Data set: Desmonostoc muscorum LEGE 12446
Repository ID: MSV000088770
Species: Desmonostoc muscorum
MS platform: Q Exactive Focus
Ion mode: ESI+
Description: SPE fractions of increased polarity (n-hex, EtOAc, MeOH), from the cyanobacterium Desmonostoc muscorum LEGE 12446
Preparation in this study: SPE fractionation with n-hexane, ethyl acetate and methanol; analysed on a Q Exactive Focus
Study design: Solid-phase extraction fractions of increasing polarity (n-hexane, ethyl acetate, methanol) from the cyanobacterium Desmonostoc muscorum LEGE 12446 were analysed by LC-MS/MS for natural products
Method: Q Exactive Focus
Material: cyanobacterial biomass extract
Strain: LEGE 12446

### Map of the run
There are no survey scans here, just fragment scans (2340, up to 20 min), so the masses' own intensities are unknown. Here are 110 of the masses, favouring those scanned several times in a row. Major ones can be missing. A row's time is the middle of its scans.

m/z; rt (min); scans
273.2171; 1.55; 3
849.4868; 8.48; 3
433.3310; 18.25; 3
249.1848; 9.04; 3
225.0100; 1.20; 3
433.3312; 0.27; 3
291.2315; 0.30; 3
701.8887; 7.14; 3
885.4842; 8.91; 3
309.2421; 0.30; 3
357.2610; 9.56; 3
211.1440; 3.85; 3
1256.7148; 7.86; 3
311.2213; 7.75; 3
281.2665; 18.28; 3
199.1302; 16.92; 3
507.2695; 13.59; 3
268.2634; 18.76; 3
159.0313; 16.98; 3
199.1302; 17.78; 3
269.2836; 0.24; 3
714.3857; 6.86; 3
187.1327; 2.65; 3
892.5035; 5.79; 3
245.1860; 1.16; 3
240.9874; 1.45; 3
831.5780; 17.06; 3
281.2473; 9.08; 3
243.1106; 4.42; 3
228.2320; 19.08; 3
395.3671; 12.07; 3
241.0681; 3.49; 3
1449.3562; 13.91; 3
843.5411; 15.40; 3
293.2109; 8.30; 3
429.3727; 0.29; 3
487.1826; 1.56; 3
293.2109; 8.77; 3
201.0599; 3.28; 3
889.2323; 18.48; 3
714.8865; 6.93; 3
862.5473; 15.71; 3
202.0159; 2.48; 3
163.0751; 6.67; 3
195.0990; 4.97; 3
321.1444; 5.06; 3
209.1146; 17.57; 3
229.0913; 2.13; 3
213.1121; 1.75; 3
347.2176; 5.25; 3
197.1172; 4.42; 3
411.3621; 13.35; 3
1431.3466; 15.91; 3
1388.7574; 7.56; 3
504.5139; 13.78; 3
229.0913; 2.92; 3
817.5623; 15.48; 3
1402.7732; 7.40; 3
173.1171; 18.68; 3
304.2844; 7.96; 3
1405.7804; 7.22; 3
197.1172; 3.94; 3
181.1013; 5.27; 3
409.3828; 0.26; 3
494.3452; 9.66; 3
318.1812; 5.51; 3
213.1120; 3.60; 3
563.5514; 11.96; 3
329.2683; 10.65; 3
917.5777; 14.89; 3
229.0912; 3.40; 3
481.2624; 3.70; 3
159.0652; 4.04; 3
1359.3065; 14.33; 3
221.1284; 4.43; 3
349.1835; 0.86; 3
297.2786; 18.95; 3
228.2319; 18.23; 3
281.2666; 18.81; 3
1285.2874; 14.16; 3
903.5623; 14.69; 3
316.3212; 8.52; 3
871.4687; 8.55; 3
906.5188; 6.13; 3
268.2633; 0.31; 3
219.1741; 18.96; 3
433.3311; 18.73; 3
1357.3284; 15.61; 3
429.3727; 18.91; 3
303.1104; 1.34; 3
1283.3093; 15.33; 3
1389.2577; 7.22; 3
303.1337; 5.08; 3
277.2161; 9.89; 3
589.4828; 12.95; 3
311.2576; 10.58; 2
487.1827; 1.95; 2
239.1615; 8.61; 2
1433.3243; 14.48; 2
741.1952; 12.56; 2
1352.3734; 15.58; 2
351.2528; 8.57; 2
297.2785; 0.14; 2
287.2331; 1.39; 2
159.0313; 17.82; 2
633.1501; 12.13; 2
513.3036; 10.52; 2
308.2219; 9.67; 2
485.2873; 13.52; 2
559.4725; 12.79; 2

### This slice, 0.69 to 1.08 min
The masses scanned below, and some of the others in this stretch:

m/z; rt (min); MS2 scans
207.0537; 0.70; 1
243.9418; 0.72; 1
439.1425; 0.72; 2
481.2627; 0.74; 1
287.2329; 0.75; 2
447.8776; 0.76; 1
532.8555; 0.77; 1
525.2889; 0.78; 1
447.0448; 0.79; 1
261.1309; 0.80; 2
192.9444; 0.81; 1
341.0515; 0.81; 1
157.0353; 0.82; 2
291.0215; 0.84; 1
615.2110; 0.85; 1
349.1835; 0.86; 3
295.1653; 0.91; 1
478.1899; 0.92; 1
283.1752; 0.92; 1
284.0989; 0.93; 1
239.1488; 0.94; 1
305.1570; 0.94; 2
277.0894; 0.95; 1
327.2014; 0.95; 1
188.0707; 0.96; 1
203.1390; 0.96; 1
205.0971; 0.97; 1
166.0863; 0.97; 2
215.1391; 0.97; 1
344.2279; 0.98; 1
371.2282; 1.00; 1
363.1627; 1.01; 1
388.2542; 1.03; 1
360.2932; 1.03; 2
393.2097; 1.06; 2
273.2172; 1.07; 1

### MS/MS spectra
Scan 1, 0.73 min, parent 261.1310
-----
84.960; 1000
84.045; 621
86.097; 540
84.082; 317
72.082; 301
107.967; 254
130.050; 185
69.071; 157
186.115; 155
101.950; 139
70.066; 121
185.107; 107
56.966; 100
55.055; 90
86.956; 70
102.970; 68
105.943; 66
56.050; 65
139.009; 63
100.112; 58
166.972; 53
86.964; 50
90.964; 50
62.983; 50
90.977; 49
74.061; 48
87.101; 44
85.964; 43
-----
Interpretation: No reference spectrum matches. Formula: undetermined. Low-mass fragments fit 100.112 C6H14N+, 86.097 C5H12N+, 84.082 C5H10N+, 84.045 C4H6NO+, 69.071 C5H9+.

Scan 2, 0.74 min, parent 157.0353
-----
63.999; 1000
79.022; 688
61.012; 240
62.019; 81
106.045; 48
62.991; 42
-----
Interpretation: Best ion formula, uncertain: C4H13O2S2+. Estimated probability 0.68.
Peaks:
61.012: C2H5S+
62.991: CH3OS+
79.022: C2H7OS+ loss of C2H6OS

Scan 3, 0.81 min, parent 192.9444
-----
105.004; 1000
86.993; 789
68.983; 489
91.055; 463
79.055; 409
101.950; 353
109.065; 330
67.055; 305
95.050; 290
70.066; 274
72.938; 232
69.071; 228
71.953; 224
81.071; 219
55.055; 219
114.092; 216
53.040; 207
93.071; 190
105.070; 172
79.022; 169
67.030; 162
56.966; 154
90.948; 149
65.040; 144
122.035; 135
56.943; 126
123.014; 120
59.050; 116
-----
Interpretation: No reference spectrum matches. Formula: undetermined.

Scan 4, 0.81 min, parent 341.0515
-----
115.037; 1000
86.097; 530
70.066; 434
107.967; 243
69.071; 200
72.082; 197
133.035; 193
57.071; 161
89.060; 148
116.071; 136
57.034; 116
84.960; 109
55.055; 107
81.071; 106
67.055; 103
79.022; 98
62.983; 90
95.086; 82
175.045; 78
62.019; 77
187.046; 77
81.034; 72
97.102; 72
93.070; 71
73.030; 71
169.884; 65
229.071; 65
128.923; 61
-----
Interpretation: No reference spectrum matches. Formula: undetermined. Low-mass fragments fit 116.071 C5H10NO2+, 97.102 C7H13+, 95.086 C7H11+, 93.070 C7H9+, 89.060 C4H9O2+, 86.097 C5H12N+, 81.071 C6H9+, 81.034 C5H5O+, 72.082 C4H10N+, 70.066 C4H8N+, 69.071 C5H9+.

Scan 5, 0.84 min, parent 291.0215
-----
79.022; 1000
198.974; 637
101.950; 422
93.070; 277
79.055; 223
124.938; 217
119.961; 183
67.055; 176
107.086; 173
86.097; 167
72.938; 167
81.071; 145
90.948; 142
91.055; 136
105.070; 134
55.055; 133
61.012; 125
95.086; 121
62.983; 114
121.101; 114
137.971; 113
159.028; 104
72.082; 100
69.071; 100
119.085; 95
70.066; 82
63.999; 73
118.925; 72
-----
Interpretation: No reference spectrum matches. Formula: undetermined. Low-mass fragments fit 86.097 C5H12N+, 81.071 C6H9+, 79.055 C6H7+, 72.082 C4H10N+, 70.066 C4H8N+, 69.071 C5H9+.

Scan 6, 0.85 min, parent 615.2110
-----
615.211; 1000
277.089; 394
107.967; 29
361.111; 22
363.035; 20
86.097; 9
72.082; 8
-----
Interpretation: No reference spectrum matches. Candidate ion formulas, none certain: C29H35N4O9S+, score 0.09.

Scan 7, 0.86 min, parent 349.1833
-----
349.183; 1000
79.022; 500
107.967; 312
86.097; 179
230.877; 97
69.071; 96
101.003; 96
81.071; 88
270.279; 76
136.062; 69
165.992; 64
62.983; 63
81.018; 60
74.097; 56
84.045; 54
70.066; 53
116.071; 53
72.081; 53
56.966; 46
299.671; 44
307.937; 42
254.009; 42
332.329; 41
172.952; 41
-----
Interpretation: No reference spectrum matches. Formula: undetermined. Low-mass fragments fit 116.071 C5H10NO2+, 86.097 C5H12N+, 84.045 C4H6NO+, 81.071 C6H9+, 74.097 C4H12N+, 72.081 C4H10N+, 70.066 C4H8N+, 69.071 C5H9+.

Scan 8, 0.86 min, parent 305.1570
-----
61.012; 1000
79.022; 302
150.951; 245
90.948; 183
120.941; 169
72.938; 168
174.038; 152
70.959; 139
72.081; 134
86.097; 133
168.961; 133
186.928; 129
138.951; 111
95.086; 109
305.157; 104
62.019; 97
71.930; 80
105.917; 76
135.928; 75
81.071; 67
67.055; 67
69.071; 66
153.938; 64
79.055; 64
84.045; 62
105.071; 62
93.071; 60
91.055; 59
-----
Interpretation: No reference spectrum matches. Formula: undetermined. Low-mass fragments fit 105.071 C8H9+, 95.086 C7H11+, 93.071 C7H9+, 91.055 C7H7+, 86.097 C5H12N+, 84.045 C4H6NO+, 81.071 C6H9+, 79.055 C6H7+, 72.081 C4H10N+, 69.071 C5H9+, 67.055 C5H7+.

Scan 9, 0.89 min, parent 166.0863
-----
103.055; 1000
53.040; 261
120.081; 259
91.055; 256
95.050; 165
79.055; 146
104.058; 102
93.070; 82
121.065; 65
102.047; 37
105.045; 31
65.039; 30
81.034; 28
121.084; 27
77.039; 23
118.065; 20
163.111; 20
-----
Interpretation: Tentatively Phenylalanine, NC(Cc1ccccc1)C(=O)O (C9H11NO2, [M+H]+). Estimated probability 0.65.
Peaks:
53.040: C4H5+ loss of C5H7NO2
79.055: C6H7+ loss of C3H5NO2
91.055: C7H7+ loss of C2H5NO2
93.070: C7H9+ loss of C2H3NO2
95.050: C6H7O+ loss of C3H5NO
103.055: C8H7+ loss of CH5NO2
120.081: C8H10N+ loss of CH2O2
121.065: C8H9O+ loss of CH3NO
Ranked candidates for C9H11NO2 [M+H]+:
Phenylalanine, NC(Cc1ccccc1)C(=O)O, p=65%
something else, p=35%

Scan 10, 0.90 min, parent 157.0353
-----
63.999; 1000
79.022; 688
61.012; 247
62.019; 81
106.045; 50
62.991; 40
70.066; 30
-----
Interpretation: Best ion formula, uncertain: C4H13O2S2+. Estimated probability 0.68.
Peaks:
61.012: C2H5S+
79.022: C2H7OS+ loss of C2H6OS

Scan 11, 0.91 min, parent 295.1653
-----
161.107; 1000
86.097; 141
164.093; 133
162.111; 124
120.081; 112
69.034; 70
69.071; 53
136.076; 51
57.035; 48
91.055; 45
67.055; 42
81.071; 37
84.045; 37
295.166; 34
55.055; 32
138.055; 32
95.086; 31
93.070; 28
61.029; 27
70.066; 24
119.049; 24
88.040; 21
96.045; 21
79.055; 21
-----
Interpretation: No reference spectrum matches. Formula: undetermined. Low-mass fragments fit 164.093 C6H14NO4+, 120.081 C8H10N+, 86.097 C5H12N+, 69.071 C5H9+, 69.034 C4H5O+.

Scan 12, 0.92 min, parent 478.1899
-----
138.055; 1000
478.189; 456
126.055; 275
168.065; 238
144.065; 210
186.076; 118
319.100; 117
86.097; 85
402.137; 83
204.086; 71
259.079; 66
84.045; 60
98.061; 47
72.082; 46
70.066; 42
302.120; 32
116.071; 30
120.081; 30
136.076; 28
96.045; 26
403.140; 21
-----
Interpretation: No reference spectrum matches. Formula: undetermined. Low-mass fragments fit 86.097 C5H12N+, 84.045 C4H6NO+.

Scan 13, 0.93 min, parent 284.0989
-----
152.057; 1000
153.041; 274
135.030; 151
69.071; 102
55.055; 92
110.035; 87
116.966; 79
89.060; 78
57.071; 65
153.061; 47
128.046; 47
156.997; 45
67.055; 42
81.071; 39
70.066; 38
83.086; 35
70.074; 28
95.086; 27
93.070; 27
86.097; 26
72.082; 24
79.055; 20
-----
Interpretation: Ion C10H14N5O5+, likely [M+H]+ of C10H13N5O5; structure open. Estimated probability 0.94. Class: Purine nucleosides.
Peaks:
55.055: C4H7+
57.071: C4H9+
67.055: C5H7+
69.071: C5H9+
89.060: C4H9O2+ loss of C6H5N5O3
110.035: C4H4N3O+ loss of C6H10N2O4
128.046: C4H6N3O2+ loss of C6H8N2O3
152.057: C4H10NO5+ loss of C6H4N4
153.041: C5H5N4O2+ loss of C5H9NO3
Ranked candidates for C10H13N5O5 [M+H]+:
Guanosine, Nc1nc2c(ncn2C2OC(CO)C(O)C2O)c(=O)[nH]1, p=41%
something else, p=59%

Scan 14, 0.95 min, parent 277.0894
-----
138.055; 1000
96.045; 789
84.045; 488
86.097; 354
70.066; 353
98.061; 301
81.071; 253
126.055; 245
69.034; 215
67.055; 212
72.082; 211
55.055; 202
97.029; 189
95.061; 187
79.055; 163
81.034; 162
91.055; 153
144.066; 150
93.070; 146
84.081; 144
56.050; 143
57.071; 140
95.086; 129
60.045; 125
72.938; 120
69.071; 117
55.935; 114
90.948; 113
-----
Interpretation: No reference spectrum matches. Formula: undetermined. Low-mass fragments fit 98.061 C5H8NO+, 97.029 C5H5O2+, 96.045 C5H6NO+, 95.086 C7H11+, 95.061 C5H7N2+, 93.070 C7H9+, 91.055 C7H7+, 81.071 C6H9+, 81.034 C5H5O+, 72.082 C4H10N+, 70.066 C4H8N+, 69.071 C5H9+, 69.034 C4H5O+, 67.055 C5H7+.

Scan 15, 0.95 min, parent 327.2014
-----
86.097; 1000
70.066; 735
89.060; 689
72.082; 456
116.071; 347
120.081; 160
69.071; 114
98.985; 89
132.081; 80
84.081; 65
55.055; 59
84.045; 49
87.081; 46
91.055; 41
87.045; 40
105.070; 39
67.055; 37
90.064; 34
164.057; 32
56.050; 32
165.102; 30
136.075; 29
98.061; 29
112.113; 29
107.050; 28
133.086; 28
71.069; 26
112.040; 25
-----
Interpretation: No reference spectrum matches. Formula: undetermined. Low-mass fragments fit 120.081 C8H10N+, 116.071 C5H10NO2+, 89.060 C4H9O2+, 86.097 C5H12N+, 84.081 C5H10N+, 72.082 C4H10N+, 70.066 C4H8N+, 69.071 C5H9+.

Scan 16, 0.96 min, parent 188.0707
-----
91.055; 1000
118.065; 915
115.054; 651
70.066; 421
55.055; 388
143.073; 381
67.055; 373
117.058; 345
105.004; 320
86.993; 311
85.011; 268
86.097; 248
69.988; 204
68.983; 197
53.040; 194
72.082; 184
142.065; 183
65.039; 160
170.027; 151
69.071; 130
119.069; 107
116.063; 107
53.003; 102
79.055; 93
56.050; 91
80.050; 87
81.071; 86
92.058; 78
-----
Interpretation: Composition C11H10NO2+; not identified further. Estimated probability 0.99.
Peaks:
53.003: C3HO+ loss of C8H9NO
53.040: C4H5+ loss of C7H5NO2
56.050: C3H6N+ loss of C8H4O2
65.039: C5H5+ loss of C6H5NO2
67.055: C5H7+ loss of C6H3NO2
79.055: C6H7+ loss of C5H3NO2
80.050: C5H6N+ loss of C6H4O2
91.055: C7H7+ loss of C4H3NO2
115.054: C9H7+ loss of C2H3NO2
116.063: C9H8+•
117.058: C8H7N+•
118.065: C8H8N+ loss of C3H2O2
142.065: C10H8N+ loss of CH2O2
143.073: C10H9N+•

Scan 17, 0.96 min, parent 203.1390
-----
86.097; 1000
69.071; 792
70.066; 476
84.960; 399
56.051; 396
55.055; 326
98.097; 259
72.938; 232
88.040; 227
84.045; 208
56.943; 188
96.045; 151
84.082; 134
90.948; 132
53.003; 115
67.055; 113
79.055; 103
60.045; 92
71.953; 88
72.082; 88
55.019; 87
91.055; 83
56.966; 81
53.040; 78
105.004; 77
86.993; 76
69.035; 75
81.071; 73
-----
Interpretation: Best ion formula, uncertain: C9H19N2O3+. This spectrum alone may not be enough to confirm it. Estimated probability 0.81.
Peaks:
53.003: C3HO+
53.040: C4H5+ loss of C5H14N2O3
55.019: C3H3O+ loss of C6H16N2O2
55.055: C4H7+ loss of C5H12N2O3
56.051: C3H6N+ loss of C6H13NO3
60.045: C2H6NO+ loss of C7H13NO2
67.055: C5H7+ loss of C4H12N2O3
69.035: C4H5O+ loss of C5H14N2O2
69.071: C5H9+ loss of C4H10N2O3
70.066: C4H8N+ loss of C5H11NO3
72.082: C4H10N+ loss of C5H9NO3
79.055: C6H7+
81.071: C6H9+ loss of C3H10N2O3
84.045: C4H6NO+ loss of C5H13NO2
84.082: C5H10N+ loss of C4H9NO3
86.097: C5H12N+ loss of C4H7NO3
88.040: C3H6NO2+ loss of C6H13NO
91.055: C7H7+
96.045: C5H6NO+
98.097: C6H12N+ loss of C3H7NO3
Ranked candidates for C9H18N2O3 [M+H]+:
Ala-Ile, CCC(C)C(NC(=O)C(C)N)C(=O)O, p=17%
Ala-Leu, CC(C)CC(NC(=O)C(C)N)C(=O)O, p=3%
something else, p=80%

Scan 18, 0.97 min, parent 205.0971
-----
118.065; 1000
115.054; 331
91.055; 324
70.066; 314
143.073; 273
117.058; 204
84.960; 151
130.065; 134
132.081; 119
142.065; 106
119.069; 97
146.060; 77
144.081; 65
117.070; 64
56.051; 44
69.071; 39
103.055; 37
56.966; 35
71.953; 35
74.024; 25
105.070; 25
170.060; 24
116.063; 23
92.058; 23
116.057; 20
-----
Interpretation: Ion C11H13N2O2+, likely [M+H]+ of C11H12N2O2; structure open. Estimated probability 0.95.
Peaks:
56.051: C3H6N+ loss of C8H7NO2
70.066: C4H8N+ loss of C7H5NO2
91.055: C7H7+ loss of C4H6N2O2
115.054: C9H7+ loss of C2H6N2O2
117.058: C8H7N+•
117.070: C9H9+ loss of C2H4N2O2
118.065: C8H8N+ loss of C3H5NO2
130.065: C9H8N+ loss of C2H5NO2
132.081: C9H10N+ loss of C2H3NO2
142.065: C10H8N+ loss of CH5NO2
143.073: C10H9N+•
144.081: C10H10N+ loss of CH3NO2

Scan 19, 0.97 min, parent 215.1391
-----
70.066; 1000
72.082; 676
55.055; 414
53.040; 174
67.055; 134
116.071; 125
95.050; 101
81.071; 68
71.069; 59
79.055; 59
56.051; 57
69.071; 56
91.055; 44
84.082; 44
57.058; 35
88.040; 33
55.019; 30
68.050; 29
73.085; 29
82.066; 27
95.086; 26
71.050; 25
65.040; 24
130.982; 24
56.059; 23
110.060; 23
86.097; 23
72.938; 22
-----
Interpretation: [M+H]+ of C10H18N2O3; a weak lead is Valylproline, CC(C)C(N)C(=O)N1CCCC1C(=O)O or something close to it. Estimated probability 0.56. Class: Carboxylic acids and derivatives.
Peaks:
53.040: C4H5+ loss of C6H14N2O3
55.055: C4H7+ loss of C6H12N2O3
56.051: C3H6N+ loss of C7H13NO3
67.055: C5H7+ loss of C5H12N2O3
69.071: C5H9+ loss of C5H10N2O3
70.066: C4H8N+ loss of C6H11NO3
72.082: C4H10N+ loss of C6H9NO3
79.055: C6H7+ loss of C4H12N2O3
81.071: C6H9+ loss of C4H10N2O3
84.082: C5H10N+ loss of C5H9NO3
91.055: C7H7+
95.050: C6H7O+ loss of C4H12N2O2
116.071: C5H10NO2+ loss of C5H9NO

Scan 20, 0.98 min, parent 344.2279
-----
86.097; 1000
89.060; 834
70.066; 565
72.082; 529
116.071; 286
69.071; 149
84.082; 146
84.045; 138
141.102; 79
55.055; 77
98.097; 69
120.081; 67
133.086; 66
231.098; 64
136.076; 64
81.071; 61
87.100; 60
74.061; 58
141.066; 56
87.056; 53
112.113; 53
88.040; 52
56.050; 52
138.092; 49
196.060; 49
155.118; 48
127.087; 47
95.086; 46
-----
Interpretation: Best ion formula, uncertain: C14H34NO8+. Estimated probability 0.57.
Peaks:
55.055: C4H7+
69.071: C5H9+
81.071: C6H9+
89.060: C4H9O2+
95.086: C7H11+
133.086: C6H13O3+

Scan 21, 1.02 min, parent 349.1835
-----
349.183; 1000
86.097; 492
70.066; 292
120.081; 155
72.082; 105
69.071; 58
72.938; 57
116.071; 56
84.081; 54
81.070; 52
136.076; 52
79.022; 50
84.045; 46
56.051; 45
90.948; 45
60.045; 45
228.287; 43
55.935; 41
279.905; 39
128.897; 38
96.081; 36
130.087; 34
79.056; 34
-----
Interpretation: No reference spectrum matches. Formula: undetermined. Low-mass fragments fit 130.087 C6H12NO2+, 120.081 C8H10N+, 116.071 C5H10NO2+, 86.097 C5H12N+, 84.081 C5H10N+, 84.045 C4H6NO+, 81.070 C6H9+, 72.082 C4H10N+, 70.066 C4H8N+, 69.071 C5H9+.

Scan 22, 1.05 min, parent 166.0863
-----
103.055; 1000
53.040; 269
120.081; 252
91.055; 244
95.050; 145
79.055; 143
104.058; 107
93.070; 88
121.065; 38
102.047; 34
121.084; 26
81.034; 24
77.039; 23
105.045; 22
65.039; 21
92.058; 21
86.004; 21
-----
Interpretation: Tentatively Phenylalanine, NC(Cc1ccccc1)C(=O)O (C9H11NO2, [M+H]+). Estimated probability 0.66.
Peaks:
53.040: C4H5+ loss of C5H7NO2
79.055: C6H7+ loss of C3H5NO2
91.055: C7H7+ loss of C2H5NO2
93.070: C7H9+ loss of C2H3NO2
95.050: C6H7O+ loss of C3H5NO
103.055: C8H7+ loss of CH5NO2
120.081: C8H10N+ loss of CH2O2
Ranked candidates for C9H11NO2 [M+H]+:
Phenylalanine, NC(Cc1ccccc1)C(=O)O, p=66%
something else, p=34%

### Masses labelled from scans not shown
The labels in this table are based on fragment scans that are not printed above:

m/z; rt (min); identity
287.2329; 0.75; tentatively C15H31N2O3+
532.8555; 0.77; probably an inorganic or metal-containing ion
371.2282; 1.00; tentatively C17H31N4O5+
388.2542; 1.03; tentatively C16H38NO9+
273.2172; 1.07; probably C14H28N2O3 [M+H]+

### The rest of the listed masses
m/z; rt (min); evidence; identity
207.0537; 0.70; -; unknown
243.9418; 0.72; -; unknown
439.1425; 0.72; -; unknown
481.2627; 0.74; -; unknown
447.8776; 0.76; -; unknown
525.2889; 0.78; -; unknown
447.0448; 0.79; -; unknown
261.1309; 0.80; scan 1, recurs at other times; unknown (perhaps background, or a peak's tail)
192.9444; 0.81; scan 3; unknown
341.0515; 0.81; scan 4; unknown
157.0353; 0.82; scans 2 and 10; tentatively C4H13O2S2+
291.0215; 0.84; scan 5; unknown
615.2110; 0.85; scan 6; unknown
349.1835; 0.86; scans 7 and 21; unknown
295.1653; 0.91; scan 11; unknown
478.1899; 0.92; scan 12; unknown
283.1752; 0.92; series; likely a PEG-type polymer or detergent, in a series 44.026 Da apart in neutral mass
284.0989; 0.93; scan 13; probably C10H13N5O5 [M+H]+
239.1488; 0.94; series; likely a PEG-type polymer or detergent, in a series 44.026 Da apart in neutral mass
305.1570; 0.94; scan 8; unknown
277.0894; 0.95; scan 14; unknown
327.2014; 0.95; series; likely a PEG-type polymer or detergent, in a series 44.026 Da apart in neutral mass
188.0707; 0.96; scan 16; C11H10NO2+
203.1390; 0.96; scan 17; tentatively C9H19N2O3+
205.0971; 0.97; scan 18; probably C11H12N2O2 [M+H]+
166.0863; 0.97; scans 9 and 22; tentatively Phenylalanine, C9H11NO2 [M+H]+
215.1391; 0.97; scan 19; tentatively Valylproline or an isomer, C10H18N2O3 [M+H]+
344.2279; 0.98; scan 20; tentatively C14H34NO8+
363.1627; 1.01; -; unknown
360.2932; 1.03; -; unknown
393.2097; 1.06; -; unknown